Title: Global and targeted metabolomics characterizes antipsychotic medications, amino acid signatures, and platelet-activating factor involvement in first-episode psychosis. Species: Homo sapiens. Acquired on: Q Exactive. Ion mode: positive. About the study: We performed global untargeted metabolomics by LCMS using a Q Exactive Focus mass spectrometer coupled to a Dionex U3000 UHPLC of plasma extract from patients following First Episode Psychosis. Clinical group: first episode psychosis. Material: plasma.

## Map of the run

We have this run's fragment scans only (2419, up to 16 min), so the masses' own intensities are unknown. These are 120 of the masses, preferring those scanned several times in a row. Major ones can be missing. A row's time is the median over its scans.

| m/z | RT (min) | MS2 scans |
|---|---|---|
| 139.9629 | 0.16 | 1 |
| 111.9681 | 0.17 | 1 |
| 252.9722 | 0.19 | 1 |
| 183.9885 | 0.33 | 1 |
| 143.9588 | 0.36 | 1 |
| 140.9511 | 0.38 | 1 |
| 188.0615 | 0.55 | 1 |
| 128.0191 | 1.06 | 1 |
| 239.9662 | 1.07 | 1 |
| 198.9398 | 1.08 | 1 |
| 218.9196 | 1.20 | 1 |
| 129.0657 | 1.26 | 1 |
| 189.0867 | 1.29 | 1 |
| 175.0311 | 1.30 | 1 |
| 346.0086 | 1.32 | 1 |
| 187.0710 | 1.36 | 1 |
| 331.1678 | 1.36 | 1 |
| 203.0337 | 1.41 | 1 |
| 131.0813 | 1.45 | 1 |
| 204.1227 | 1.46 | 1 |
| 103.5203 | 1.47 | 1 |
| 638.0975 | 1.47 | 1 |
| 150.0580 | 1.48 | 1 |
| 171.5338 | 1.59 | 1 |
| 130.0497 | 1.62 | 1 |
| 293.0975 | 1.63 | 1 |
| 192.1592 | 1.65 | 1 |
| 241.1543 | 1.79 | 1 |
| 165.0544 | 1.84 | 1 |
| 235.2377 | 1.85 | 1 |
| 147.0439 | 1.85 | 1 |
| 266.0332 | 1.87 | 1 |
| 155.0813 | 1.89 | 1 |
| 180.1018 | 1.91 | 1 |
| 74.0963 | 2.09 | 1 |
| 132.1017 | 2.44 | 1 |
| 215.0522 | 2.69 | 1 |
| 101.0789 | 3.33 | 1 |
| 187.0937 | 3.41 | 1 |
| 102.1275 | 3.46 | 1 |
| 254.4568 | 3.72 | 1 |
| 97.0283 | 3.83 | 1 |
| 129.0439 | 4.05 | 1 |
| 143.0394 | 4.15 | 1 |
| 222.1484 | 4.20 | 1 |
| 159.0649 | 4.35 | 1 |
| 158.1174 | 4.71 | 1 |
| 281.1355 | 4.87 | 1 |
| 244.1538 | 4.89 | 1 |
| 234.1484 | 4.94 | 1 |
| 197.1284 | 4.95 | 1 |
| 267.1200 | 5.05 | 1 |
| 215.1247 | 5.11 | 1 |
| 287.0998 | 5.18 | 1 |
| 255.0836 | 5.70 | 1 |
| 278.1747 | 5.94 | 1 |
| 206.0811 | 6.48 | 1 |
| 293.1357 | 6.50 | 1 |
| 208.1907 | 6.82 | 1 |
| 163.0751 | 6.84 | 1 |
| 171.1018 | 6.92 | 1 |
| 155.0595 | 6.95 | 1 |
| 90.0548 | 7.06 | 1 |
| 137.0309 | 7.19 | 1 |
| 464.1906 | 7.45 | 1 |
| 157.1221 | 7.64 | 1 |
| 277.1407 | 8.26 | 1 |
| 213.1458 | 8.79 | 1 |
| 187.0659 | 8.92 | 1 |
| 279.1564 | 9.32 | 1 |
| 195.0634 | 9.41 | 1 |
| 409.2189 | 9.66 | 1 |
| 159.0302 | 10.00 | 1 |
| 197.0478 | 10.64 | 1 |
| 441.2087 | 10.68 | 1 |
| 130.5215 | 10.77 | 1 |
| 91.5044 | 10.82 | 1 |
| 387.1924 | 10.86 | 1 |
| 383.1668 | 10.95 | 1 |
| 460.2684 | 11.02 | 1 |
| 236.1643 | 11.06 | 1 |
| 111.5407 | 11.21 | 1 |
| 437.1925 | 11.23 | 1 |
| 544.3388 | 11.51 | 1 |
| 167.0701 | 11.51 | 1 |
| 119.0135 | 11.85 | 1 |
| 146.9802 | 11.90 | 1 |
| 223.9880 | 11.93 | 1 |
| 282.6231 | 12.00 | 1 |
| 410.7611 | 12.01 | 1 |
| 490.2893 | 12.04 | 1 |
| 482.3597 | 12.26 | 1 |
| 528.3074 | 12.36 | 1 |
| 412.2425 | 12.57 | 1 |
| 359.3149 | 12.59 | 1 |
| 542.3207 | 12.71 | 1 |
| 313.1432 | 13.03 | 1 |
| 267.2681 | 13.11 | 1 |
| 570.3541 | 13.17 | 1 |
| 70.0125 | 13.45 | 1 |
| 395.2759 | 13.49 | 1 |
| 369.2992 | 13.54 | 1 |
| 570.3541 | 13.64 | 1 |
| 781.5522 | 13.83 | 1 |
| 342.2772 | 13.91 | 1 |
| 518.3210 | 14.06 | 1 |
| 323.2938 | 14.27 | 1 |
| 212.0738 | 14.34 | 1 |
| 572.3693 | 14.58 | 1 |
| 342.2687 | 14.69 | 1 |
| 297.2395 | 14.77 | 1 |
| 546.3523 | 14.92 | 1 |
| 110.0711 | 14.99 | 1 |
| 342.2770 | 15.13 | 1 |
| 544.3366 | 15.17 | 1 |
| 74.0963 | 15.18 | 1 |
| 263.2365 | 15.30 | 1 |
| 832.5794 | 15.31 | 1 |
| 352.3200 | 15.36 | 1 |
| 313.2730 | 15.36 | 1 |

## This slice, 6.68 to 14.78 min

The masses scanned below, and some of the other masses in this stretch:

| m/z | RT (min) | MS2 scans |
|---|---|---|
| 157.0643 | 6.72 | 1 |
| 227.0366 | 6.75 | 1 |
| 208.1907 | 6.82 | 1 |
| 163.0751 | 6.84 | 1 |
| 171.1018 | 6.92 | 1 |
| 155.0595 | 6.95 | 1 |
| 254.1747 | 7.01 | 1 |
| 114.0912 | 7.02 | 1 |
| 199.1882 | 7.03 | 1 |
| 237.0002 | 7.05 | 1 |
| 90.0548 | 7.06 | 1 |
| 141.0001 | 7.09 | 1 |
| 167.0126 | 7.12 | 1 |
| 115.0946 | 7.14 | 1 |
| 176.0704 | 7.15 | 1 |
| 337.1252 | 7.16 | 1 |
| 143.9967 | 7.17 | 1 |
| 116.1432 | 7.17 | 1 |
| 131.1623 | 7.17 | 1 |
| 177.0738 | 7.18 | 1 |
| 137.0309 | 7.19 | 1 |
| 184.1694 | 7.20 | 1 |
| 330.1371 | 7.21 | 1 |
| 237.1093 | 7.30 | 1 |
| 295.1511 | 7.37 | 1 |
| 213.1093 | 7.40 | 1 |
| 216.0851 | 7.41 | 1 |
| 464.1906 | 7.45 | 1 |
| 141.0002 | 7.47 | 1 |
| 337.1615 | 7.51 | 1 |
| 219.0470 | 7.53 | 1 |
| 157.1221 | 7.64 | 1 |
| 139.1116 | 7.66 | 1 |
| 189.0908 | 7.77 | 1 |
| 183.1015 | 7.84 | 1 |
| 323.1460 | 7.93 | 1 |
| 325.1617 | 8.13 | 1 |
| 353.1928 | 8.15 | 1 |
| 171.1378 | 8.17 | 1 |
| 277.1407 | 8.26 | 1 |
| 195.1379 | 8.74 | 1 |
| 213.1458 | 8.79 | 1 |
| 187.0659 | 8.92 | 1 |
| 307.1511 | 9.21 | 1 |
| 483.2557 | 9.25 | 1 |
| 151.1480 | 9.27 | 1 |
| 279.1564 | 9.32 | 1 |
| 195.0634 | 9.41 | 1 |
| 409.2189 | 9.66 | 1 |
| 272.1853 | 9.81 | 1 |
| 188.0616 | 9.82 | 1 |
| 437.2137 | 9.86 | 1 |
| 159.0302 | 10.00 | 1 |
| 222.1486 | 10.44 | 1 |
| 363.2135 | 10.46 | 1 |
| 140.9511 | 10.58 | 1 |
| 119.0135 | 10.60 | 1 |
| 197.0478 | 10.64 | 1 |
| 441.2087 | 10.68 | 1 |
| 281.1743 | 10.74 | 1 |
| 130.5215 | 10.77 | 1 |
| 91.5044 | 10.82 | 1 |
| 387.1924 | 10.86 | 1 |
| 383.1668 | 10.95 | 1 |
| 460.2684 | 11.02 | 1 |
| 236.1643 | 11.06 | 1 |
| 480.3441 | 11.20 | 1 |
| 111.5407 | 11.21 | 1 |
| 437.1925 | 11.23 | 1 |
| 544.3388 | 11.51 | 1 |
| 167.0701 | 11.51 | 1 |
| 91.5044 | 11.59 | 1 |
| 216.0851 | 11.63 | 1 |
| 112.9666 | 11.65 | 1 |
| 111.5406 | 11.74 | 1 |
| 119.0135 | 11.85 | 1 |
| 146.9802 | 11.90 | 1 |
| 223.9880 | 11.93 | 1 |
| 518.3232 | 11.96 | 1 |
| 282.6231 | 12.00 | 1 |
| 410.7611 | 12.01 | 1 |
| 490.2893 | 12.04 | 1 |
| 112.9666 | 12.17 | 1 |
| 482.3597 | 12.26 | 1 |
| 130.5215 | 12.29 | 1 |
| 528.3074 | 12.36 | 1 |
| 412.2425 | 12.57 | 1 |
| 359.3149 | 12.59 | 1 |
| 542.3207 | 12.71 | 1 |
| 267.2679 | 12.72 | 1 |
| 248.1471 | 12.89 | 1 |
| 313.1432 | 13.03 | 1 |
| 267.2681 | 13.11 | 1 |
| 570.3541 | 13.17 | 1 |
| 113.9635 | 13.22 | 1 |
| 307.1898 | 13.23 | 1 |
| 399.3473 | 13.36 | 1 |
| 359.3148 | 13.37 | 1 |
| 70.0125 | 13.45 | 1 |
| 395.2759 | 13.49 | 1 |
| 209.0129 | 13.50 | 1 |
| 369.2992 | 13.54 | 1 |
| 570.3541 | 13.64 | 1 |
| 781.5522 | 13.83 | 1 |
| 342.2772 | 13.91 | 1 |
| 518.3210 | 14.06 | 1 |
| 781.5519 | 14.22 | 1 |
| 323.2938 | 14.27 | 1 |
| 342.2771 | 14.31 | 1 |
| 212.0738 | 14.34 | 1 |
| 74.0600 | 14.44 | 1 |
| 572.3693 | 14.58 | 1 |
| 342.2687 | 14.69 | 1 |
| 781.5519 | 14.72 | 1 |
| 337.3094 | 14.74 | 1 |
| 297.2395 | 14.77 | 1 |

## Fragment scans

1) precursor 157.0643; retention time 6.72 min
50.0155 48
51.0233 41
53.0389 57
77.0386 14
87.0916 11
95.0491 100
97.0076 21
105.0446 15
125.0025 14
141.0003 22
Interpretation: Formula only (level 4): ion C11H9O+; adduct uncertain.

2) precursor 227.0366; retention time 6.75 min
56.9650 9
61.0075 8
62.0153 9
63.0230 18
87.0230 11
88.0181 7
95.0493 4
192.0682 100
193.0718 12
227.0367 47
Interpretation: Low-mass fragments fit 63.0230 C5H3+. Formula candidates: C13H8ClN2+, score 0.88. Top candidate: [M+H]+ of C13H7ClN2.

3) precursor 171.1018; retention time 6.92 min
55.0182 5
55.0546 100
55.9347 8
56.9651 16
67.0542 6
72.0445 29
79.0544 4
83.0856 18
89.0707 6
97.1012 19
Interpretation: Composition C9H15O3+; not identified further. Estimated probability 1.00.

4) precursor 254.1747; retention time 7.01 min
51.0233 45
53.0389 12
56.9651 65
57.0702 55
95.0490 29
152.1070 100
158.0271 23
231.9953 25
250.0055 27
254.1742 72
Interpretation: Low-mass fragments fit 152.1070 C9H14NO+, 95.0490 C6H7O+, 57.0702 C4H9+, 53.0389 C4H5+, 51.0233 C4H3+.

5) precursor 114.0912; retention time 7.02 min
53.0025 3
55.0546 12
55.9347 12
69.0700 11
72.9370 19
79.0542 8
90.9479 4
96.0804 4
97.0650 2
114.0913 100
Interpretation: Precursor loses NH3 to 97.0650, H2O to 96.0804, H2O + NH3 to 79.0542, CH3NO to 69.0700. Composition C6H12NO+; not identified further. Estimated probability 1.00.

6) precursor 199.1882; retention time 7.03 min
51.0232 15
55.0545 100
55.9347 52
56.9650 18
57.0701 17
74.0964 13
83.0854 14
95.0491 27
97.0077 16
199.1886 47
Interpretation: Low-mass fragments fit 74.0964 C4H12N+.

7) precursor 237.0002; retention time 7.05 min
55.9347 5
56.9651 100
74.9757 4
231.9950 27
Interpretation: Reads as inorganic or metal-containing ion. Estimated probability 0.80.

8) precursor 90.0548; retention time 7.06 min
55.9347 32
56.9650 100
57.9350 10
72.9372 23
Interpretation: Best ion formula, uncertain: C3H8NO2+. Some main peaks are unassigned, so the spectrum may be mixed.

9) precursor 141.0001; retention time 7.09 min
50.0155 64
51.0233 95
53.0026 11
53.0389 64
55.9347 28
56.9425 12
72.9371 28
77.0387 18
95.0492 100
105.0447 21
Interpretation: Composition C6H5O2S+; not identified further. Estimated probability 1.00. Likely class: Benzene and substituted derivatives. Possibly formed in the source.

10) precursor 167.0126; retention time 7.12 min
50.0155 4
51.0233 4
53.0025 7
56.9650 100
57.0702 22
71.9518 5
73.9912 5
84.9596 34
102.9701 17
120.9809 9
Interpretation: Reads as inorganic or metal-containing ion. Estimated probability 0.80.

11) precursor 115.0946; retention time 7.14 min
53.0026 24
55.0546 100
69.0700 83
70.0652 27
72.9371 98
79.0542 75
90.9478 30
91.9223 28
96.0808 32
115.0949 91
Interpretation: Tentatively Caprolactam, OC1=NCCCCC1 (C6H11NO, [M+H]+). The selected precursor is its M+1 isotope peak. Estimated probability 0.67.

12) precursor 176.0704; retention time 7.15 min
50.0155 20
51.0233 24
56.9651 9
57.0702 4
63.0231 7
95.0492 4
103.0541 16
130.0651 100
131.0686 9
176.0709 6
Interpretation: Precursor loses CH2O2 to 130.0651. Tentatively Indole-3-acetic acid, O=C(O)Cc1c[nH]c2ccccc12 (C10H9NO2, [M+H]+). Estimated probability 0.62.
Ranked candidates for C10H9NO2 [M+H]+:
  Indole-3-acetic acid, O=C(O)Cc1c[nH]c2ccccc12, p=0.62
  not listed, p=0.38

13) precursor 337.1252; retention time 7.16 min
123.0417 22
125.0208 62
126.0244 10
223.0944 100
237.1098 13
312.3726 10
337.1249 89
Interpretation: Best ion formula, uncertain: C15H22NaO7+. Estimated probability 0.87.

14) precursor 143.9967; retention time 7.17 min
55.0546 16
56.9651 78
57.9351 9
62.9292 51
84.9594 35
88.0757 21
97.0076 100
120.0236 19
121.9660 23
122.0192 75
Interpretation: Reads as inorganic or metal-containing ion. A better scan would help confirm this. Estimated probability 0.78.

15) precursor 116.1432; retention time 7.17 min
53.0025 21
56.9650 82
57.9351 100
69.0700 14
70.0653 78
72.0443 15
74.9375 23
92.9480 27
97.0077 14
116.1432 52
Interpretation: Best ion formula, uncertain: C7H18N+. A better scan would help confirm this. Some main peaks are unassigned, so the spectrum may be mixed.

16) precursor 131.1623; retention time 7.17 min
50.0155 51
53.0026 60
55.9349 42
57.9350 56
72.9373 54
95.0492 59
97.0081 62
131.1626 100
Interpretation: Best ion formula, uncertain: C8H20N+. The selected precursor is its M+1 isotope peak.

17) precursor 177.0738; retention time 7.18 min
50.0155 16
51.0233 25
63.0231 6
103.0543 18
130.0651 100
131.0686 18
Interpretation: Likely Indole-3-acetic acid, O=C(O)Cc1c[nH]c2ccccc12 (C10H9NO2, [M+H]+). The selected precursor is its M+1 isotope peak. Estimated probability 0.74.

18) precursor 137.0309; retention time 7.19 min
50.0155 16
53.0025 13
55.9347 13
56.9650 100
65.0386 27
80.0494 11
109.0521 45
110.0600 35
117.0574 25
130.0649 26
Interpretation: Low-mass fragments fit 65.0386 C5H5+.

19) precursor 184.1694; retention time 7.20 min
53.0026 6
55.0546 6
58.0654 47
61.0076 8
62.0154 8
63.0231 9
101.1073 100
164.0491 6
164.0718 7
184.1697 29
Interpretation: Composition C11H22NO+; not identified further. A better scan would help confirm this. Some main peaks are unassigned, so the spectrum may be mixed.

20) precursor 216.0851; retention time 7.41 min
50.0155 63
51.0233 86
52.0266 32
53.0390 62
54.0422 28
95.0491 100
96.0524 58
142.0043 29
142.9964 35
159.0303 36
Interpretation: Low-mass fragments fit 95.0491 C6H7O+, 53.0390 C4H5+, 51.0233 C4H3+.

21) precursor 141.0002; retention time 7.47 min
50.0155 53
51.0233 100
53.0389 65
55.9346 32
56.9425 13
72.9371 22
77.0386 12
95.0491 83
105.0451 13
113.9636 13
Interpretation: Composition C6H5O2S+; not identified further. Estimated probability 1.00. Likely class: Benzene and substituted derivatives. Possibly formed in the source.

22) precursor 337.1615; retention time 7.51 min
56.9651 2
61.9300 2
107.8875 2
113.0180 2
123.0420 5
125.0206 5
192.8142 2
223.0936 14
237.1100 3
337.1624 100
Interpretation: Likely formula C16H26O6 ([M+Na]+, ion C16H26NaO6+). Estimated probability 0.95.

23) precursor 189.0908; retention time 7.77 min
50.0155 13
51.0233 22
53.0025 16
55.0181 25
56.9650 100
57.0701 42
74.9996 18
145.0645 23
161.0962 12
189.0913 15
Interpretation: Precursor loses CO to 161.0962. Composition C12H13O2+; not identified further. Estimated probability 0.91.

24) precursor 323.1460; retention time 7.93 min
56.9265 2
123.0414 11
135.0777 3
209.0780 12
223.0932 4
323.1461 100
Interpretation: Composition C15H24NaO6+; not identified further. Estimated probability 0.97.
Ranked candidates for C15H24O6 [M+Na]+:
  CC1(C)COC(=O)C(C)(C)COC(=O)C(C)(C)COC1=O, p=0.22
  not listed, p=0.78

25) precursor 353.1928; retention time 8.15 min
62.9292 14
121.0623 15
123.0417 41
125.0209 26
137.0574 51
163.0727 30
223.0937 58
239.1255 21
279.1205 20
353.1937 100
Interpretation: Likely formula C17H30O6 ([M+Na]+, ion C17H30NaO6+). Estimated probability 0.78.

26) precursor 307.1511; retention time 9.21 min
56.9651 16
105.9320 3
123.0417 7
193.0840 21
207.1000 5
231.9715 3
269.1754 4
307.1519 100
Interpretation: Likely formula C15H24O5 ([M+Na]+, ion C15H24NaO5+). Estimated probability 0.94.

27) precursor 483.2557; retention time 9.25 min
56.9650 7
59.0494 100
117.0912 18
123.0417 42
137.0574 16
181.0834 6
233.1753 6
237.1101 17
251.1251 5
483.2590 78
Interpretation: Low-mass fragments fit 117.0912 C6H13O2+, 59.0494 C3H7O+. Formula candidates: C23H40NaO9+, score 0.53. Top candidate: [M+Na]+ of C23H40O9.

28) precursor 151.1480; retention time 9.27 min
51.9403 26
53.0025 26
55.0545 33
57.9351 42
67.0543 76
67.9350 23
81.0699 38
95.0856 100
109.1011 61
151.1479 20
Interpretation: Composition C11H19+; not identified further. Estimated probability 0.99.

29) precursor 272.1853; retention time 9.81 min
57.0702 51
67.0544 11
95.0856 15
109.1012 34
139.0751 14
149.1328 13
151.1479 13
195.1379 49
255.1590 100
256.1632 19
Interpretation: Composition C14H26NO4+; not identified further. Estimated probability 1.00.

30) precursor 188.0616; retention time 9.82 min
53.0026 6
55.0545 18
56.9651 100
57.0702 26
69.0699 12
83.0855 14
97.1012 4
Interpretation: Unassigned.

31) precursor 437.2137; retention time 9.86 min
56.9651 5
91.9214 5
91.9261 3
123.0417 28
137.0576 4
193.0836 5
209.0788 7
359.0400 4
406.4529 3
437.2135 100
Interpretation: Formula candidates: C21H34NaO8+, score 0.25.

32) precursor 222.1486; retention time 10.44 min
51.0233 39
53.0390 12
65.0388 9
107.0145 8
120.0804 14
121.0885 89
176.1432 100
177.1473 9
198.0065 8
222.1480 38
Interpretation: Composition C13H20NO2+; not identified further. Estimated probability 1.00. Likely class: Carboxylic acids and derivatives.

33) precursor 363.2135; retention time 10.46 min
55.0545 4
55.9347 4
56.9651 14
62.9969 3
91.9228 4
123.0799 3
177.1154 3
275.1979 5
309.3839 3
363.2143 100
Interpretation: Best ion formula, uncertain: C19H32NaO5+. Another ion of the same compound would help confirm this.

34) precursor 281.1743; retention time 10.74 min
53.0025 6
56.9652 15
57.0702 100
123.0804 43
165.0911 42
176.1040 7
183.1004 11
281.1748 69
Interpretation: Composition C16H25O4+; not identified further. Estimated probability 0.99.

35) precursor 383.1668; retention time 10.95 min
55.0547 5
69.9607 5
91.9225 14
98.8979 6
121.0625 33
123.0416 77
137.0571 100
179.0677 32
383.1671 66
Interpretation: Low-mass fragments fit 55.0547 C4H7+. Formula candidates: C17H28NaO8+, score 0.49.

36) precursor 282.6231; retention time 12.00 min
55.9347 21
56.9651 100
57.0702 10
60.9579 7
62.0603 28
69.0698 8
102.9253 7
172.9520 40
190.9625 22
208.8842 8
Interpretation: Reads as inorganic or metal-containing ion. Estimated probability 0.65.

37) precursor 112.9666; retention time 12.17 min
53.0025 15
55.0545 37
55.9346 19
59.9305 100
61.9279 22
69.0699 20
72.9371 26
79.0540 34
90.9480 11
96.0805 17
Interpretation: Unknown.

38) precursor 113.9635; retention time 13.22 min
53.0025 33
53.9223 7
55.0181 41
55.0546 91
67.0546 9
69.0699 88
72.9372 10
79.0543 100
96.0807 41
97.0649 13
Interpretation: Unassigned.

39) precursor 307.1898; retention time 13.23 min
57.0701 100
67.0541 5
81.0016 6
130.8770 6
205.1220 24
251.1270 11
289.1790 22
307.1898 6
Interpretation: Likely formula C18H26O4 ([M+H]+, ion C18H27O4+). Estimated probability 0.93.
Ranked candidates for C18H26O4 [M+H]+:
  4-(3,5-ditert-butyl-4-hydroxyphenyl)-4-oxobutanoic acid, CC(C)(C)c1cc(C(=O)CCC(=O)O)cc(C(C)(C)C)c1O, p=0.44
  not listed, p=0.56

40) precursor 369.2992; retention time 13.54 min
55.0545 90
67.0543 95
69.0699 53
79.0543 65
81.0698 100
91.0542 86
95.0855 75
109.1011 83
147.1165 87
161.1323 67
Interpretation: Composition C22H41O4+; not identified further. Estimated probability 0.95.

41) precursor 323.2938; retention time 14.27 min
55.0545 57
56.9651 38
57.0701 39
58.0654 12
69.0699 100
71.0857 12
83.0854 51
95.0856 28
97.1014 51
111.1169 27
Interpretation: Composition C21H39O2+; not identified further. Estimated probability 0.98.

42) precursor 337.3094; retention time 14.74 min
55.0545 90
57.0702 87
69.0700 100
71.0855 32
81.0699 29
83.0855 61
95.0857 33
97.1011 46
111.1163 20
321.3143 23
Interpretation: Composition C22H41O2+; not identified further. Estimated probability 0.97.

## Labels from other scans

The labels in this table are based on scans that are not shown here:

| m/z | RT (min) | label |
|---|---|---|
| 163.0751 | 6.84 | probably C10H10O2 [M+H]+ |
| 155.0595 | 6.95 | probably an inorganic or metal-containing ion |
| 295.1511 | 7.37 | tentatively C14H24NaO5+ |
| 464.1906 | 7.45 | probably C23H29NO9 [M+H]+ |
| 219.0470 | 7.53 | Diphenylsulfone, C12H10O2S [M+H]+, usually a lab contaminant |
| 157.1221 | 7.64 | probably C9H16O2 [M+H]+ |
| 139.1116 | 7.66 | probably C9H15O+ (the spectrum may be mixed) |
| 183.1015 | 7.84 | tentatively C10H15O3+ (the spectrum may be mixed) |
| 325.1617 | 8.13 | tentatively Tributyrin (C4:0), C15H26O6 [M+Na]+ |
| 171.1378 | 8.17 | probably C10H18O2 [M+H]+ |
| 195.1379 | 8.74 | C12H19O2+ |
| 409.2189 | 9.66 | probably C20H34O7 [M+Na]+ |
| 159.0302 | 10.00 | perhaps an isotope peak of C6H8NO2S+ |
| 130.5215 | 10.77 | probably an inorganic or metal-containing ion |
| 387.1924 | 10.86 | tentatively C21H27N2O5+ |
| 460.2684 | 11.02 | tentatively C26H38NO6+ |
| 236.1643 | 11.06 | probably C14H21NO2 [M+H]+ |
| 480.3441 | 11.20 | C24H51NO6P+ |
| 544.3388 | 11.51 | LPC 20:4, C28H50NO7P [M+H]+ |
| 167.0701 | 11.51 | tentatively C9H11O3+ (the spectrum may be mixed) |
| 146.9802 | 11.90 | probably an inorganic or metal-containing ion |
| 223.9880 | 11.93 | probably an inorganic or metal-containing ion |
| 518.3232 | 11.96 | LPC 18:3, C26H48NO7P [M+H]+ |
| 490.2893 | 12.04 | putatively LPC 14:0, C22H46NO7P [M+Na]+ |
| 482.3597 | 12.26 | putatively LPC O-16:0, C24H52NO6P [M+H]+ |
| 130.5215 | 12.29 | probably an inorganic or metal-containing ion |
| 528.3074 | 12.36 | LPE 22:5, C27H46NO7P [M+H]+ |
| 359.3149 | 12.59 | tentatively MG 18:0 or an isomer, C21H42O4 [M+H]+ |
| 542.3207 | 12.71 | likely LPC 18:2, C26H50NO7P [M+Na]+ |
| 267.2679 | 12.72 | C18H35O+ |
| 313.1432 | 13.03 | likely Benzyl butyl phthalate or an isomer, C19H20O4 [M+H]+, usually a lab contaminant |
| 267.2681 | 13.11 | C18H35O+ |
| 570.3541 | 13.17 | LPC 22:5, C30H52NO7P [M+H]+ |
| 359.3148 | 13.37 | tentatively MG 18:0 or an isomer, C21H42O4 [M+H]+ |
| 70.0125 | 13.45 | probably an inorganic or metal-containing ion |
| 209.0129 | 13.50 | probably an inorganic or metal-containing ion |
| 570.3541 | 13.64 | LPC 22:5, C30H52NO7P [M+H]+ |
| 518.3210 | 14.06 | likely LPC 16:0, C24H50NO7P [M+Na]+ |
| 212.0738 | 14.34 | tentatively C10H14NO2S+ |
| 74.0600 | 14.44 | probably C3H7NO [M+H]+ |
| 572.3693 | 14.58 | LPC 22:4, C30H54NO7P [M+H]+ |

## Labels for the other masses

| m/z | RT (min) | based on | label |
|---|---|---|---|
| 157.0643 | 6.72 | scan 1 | C11H9O+ |
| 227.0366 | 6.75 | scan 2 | not assigned |
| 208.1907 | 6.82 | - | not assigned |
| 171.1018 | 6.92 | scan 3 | C9H15O3+ |
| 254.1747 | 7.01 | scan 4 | not assigned |
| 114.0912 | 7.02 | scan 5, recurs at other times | C6H12NO+ (perhaps background, or a peak's tail) |
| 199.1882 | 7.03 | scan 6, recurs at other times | not assigned (perhaps background, or a peak's tail) |
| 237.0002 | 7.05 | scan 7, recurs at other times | probably an inorganic or metal-containing ion (perhaps background, or a peak's tail) |
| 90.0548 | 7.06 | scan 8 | tentatively C3H8NO2+ (the spectrum may be mixed) |
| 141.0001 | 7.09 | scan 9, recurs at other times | C6H5O2S+ (perhaps background, or a peak's tail) |
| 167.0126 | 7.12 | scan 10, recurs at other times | probably an inorganic or metal-containing ion (perhaps background, or a peak's tail) |
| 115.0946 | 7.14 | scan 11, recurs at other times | perhaps an isotope peak of C6H12NO+ (perhaps background, or a peak's tail) |
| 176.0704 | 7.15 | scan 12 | tentatively Indole-3-acetic acid, C10H9NO2 [M+H]+ |
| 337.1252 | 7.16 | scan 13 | tentatively C15H22NaO7+ |
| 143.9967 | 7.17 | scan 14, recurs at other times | probably an inorganic or metal-containing ion (perhaps background, or a peak's tail) |
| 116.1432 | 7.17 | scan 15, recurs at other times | tentatively C7H18N+ (the spectrum may be mixed) (perhaps background, or a peak's tail) |
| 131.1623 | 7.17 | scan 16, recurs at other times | perhaps an isotope peak of C8H20N+ (perhaps background, or a peak's tail) |
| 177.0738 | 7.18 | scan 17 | perhaps an isotope peak of C10H10NO2+ |
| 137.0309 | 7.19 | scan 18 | not assigned |
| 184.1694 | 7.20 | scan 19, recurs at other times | probably C11H22NO+ (the spectrum may be mixed) (perhaps background, or a peak's tail) |
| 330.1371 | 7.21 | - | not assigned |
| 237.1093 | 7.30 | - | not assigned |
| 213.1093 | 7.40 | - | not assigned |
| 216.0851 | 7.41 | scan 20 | not assigned |
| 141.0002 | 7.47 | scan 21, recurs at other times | C6H5O2S+ (perhaps background, or a peak's tail) |
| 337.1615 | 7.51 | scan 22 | probably C16H26O6 [M+Na]+ |
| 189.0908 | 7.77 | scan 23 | C12H13O2+ |
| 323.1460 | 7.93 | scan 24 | C15H24NaO6+ |
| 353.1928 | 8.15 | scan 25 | probably C17H30O6 [M+Na]+ |
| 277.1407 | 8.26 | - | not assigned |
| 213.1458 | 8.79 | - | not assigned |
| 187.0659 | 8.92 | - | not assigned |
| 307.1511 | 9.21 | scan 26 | probably C15H24O5 [M+Na]+ |
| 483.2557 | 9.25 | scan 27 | not assigned |
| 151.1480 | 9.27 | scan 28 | C11H19+ |
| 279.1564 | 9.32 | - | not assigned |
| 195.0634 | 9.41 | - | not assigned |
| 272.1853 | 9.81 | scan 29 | C14H26NO4+ |
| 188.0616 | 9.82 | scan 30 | not assigned |
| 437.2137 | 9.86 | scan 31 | not assigned |
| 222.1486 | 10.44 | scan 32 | C13H20NO2+ |
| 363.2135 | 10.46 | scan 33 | tentatively C19H32NaO5+ |
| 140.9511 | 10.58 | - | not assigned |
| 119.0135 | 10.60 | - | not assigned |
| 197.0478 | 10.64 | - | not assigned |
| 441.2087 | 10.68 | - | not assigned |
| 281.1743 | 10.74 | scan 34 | C16H25O4+ |
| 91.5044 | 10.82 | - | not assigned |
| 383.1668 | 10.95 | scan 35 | not assigned |
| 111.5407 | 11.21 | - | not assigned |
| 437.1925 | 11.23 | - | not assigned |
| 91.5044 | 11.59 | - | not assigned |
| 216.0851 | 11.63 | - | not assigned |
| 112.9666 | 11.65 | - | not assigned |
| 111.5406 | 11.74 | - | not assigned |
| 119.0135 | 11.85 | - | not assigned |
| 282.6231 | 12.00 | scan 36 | probably an inorganic or metal-containing ion |
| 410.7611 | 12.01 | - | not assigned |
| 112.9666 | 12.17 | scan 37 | not assigned |
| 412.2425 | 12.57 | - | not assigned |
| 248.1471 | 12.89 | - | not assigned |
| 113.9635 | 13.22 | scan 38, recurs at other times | not assigned (perhaps background, or a peak's tail) |
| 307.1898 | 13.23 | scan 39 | probably C18H26O4 [M+H]+ |
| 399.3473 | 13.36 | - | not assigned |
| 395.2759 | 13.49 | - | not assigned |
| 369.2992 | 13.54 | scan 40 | C22H41O4+ |
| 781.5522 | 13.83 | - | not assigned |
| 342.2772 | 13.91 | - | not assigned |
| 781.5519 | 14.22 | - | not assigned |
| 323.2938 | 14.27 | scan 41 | C21H39O2+ |
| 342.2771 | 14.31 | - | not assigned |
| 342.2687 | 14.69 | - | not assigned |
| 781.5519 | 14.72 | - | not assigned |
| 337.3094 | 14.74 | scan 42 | C22H41O2+ |
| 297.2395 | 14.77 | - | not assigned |